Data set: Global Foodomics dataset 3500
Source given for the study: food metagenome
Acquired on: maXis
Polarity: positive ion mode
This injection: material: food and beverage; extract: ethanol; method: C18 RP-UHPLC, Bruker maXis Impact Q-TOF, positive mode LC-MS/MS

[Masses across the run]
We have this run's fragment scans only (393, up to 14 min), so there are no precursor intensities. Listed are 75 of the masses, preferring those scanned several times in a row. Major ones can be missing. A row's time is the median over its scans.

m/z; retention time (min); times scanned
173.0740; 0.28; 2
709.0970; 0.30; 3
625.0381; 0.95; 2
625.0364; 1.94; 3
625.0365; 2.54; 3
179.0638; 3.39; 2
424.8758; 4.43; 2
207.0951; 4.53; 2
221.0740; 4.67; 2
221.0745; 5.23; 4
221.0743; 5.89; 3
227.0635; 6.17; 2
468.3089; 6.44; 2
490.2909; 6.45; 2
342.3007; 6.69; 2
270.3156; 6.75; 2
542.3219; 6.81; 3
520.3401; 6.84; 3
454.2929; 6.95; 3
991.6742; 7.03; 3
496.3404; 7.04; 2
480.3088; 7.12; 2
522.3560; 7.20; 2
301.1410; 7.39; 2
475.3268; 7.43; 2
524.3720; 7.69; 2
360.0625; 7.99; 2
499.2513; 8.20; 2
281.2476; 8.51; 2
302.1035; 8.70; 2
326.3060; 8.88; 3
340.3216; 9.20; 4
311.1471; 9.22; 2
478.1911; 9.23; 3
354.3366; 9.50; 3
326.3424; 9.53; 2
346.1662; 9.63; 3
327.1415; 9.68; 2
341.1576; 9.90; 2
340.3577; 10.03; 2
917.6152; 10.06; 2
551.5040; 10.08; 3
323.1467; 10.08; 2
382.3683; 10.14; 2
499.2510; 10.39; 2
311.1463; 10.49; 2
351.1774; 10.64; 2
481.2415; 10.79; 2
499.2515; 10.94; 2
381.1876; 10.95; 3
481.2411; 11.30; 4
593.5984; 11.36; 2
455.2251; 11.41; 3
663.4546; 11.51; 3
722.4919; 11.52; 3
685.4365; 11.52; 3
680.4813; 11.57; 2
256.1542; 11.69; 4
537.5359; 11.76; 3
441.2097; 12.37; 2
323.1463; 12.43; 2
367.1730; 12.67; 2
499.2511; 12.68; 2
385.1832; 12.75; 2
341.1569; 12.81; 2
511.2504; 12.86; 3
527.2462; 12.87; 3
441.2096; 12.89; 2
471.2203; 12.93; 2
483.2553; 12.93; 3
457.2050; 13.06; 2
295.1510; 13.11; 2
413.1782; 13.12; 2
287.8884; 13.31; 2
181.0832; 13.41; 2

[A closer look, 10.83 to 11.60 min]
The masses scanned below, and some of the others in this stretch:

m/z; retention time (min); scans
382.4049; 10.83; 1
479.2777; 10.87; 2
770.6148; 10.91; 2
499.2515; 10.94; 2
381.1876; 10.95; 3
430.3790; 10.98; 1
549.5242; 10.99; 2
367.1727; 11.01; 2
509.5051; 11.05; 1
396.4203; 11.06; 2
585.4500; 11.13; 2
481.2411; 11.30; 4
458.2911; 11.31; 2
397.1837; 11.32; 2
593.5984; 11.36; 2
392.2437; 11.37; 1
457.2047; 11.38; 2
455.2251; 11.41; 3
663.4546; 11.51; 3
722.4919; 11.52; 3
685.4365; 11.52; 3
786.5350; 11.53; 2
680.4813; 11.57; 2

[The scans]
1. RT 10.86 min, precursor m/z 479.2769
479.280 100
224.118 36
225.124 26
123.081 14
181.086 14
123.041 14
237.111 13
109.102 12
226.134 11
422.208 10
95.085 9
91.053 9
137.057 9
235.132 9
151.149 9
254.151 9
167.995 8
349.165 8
No formula scored well. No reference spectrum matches.

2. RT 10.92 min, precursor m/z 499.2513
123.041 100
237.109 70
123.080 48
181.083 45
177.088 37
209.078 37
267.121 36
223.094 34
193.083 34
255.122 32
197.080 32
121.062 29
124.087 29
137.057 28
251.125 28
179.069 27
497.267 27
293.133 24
Small ions: 124.087 C6H10N3+. Candidate ion formulas, none certain: C21H35N6O8+ 0.12. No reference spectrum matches.

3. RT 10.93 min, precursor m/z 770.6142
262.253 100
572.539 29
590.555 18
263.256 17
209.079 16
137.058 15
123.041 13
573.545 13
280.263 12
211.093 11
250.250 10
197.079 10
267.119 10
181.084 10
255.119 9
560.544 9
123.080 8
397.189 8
C44H84NO9+; most likely C44H83NO9 as [M+H]+. No structure assigned. Estimated probability 0.95. Class: Sphingolipids.
Peaks: 262.253 C18H32N+; 280.263 C18H34NO+; 572.539 C38H70NO2+ loss of C6H14O7

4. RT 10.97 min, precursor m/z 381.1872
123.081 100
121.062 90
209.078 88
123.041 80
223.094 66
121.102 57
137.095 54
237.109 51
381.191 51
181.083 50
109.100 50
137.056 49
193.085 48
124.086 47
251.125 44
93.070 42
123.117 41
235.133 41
Small ions: 123.117 C9H15+, 93.070 C7H9+. No formula scored well. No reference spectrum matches.

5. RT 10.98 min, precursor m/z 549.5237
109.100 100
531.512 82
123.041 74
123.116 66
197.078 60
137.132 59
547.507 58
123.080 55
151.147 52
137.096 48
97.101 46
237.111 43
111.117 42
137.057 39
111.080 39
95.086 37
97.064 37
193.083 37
Neutral losses: H2O to 531.512. Small ions: 137.132 C10H17+, 137.096 C9H13O+, 123.116 C9H15+, 111.080 C7H11O+, 97.101 C7H13+. No formula scored well. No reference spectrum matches.

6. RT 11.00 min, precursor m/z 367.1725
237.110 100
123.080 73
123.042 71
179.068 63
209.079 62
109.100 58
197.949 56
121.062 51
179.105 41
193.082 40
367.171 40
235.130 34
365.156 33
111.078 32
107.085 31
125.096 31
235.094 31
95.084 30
Ion formula probably C17H28NaO7+. The call may need more than this one scan. Estimated probability 0.66.
Peaks: 107.085 C8H11+; 109.100 C8H13+; 111.078 C5H12NaO+; 121.062 C6H10NaO+; 125.096 C8H13O+; 179.068 C8H12NaO3+ loss of C9H16O4; 235.094 C11H16NaO4+ loss of C6H12O3; 235.130 C12H20NaO3+ loss of C5H8O4; 367.171 C17H28NaO7+ precursor

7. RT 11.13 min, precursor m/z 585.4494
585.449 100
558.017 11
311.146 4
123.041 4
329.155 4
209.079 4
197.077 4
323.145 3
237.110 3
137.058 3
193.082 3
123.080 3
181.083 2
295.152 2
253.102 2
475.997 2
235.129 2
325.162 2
Ion formula probably C35H62NaO5+. This ion alone may not settle the call.

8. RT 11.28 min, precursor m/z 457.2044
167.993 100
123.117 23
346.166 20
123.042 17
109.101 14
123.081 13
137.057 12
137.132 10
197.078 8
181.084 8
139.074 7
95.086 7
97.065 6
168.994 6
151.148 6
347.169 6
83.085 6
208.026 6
Small ions: 151.148 C11H19+, 123.117 C9H15+, 109.101 C8H13+, 83.085 C6H11+. No formula scored well. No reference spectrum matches.

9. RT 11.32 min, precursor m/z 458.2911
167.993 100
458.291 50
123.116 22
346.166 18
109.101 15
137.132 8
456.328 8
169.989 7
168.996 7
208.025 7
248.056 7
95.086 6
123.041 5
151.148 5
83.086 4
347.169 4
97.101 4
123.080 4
Ion formula probably C27H40NO5+. The call may need more than this one scan. Estimated probability 0.63.
Peaks: 83.086 C6H11+; 95.086 C7H11+; 109.101 C8H13+; 123.116 C9H15+; 137.132 C10H17+; 151.148 C11H19+; 208.025 C9H6NO5+; 248.056 C12H10NO5+; 346.166 C19H24NO5+ loss of C8H16; 458.291 C27H40NO5+ precursor

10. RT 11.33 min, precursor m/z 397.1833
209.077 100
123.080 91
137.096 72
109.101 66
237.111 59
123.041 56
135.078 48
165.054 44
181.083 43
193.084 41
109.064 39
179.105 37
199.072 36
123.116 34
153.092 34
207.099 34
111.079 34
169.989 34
Ion formula probably C18H30NaO8+. Estimated probability 0.56.
Peaks: 109.064 C7H9O+; 109.101 C8H13+; 111.079 C5H12NaO+; 123.116 C9H15+; 135.078 C7H12NaO+; 137.096 C9H13O+; 165.054 C9H9O3+; 179.105 C9H16NaO2+; 207.099 C10H16NaO3+ loss of C8H14O5

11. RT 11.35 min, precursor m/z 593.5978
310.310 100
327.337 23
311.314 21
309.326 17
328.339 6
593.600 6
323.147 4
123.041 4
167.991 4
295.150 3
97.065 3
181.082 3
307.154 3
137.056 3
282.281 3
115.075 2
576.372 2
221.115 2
[M+H]+ of C38H76N2O2; a weak lead is CCCCCCCCCCCCCCCCCC(=O)NCCNC(=O)CCCCCCCCCCCCCCCCC or something close to it. This scan alone may not settle the call. Estimated probability 0.63.
Peaks: 309.326 C20H41N2+; 310.310 C20H40NO+; 327.337 C20H43N2O+; 593.600 C38H77N2O2+ precursor

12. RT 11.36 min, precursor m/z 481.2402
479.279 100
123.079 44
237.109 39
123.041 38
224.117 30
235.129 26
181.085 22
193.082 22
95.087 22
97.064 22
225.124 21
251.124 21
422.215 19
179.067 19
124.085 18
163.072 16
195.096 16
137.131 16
No formula scored well. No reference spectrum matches.

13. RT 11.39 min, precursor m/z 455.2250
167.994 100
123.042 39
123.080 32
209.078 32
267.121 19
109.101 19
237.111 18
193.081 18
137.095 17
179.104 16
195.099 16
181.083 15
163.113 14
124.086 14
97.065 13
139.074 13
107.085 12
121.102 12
C21H36NaO9+; most likely C21H36O9 as [M+Na]+. No structure assigned. Estimated probability 0.72.
Peaks: 97.065 C6H9O+; 107.085 C8H11+; 109.101 C8H13+; 137.095 C9H13O+; 139.074 C8H11O2+; 179.104 C9H16NaO2+; 195.099 C9H16NaO3+; 267.121 C12H20NaO5+ loss of C9H16O4

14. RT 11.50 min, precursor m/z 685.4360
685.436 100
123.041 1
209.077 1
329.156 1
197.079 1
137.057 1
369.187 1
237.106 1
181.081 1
Ion formula C42H63NaO4P+; adduct and structure open. This ion alone may not settle the call.

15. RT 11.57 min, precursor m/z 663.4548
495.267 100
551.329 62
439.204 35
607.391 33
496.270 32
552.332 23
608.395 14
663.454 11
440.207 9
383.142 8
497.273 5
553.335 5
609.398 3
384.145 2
Putatively Tris(2,4-di-tert-butylphenyl)phosphate (C42H63O4P, [M+H]+): CC(C)(C)c1ccc(OP(=O)(Oc2ccc(C(C)(C)C)cc2C(C)(C)C)Oc2ccc(C(C)(C)C)cc2C(C)(C)C)c(C(C)(C)C)c1 A positional isomer or stereoisomer could give the same spectrum.
Peaks: 383.142 C22H24O4P+; 439.204 C26H32O4P+; 495.267 C30H40O4P+ loss of C12H24; 551.329 C34H48O4P+ loss of C8H16; 607.391 C38H56O4P+ loss of C4H8; 663.454 C42H64O4P+ precursor

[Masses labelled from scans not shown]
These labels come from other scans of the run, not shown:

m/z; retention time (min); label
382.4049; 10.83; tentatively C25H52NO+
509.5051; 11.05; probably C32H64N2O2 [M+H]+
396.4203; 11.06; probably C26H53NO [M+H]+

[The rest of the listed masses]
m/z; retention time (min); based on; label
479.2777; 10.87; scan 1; unassigned
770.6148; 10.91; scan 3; probably C44H83NO9 [M+H]+
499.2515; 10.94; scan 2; unassigned
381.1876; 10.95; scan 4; unassigned
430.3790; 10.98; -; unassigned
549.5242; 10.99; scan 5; unassigned
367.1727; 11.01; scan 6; tentatively C17H28NaO7+
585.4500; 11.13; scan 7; tentatively C35H62NaO5+
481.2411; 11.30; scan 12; unassigned
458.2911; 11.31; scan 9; tentatively C27H40NO5+
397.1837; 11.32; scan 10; tentatively C18H30NaO8+
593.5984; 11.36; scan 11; tentatively CCCCCCCCCCCCCCCCCC(=O)NCCNC(=O)CCCCCCCCCCCCCCCCC or an isomer, C38H76N2O2 [M+H]+, usually a lab contaminant
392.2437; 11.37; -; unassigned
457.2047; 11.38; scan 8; unassigned
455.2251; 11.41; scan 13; probably C21H36O9 [M+Na]+
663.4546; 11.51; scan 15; putatively Tris(2,4-di-tert-butylphenyl)phosphate, C42H63O4P [M+H]+, usually a lab contaminant
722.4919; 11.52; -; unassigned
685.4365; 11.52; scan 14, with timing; probably [M+Na]+ of the molecule that gives 663.4546 (putatively Tris(2,4-di-tert-butylphenyl)phosphate), usually a lab contaminant
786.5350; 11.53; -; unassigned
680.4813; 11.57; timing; probably [M+NH4]+ of the molecule that gives 663.4546 (putatively Tris(2,4-di-tert-butylphenyl)phosphate), usually a lab contaminant

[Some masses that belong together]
- At 11.51 min, 3 masses probably come from one molecule, putatively Tris(2,4-di-tert-butylphenyl)phosphate (C42H63O4P), usually a lab contaminant: 663.4546 [M+H]+, 685.4365 [M+Na]+ and 680.4813 [M+NH4]+.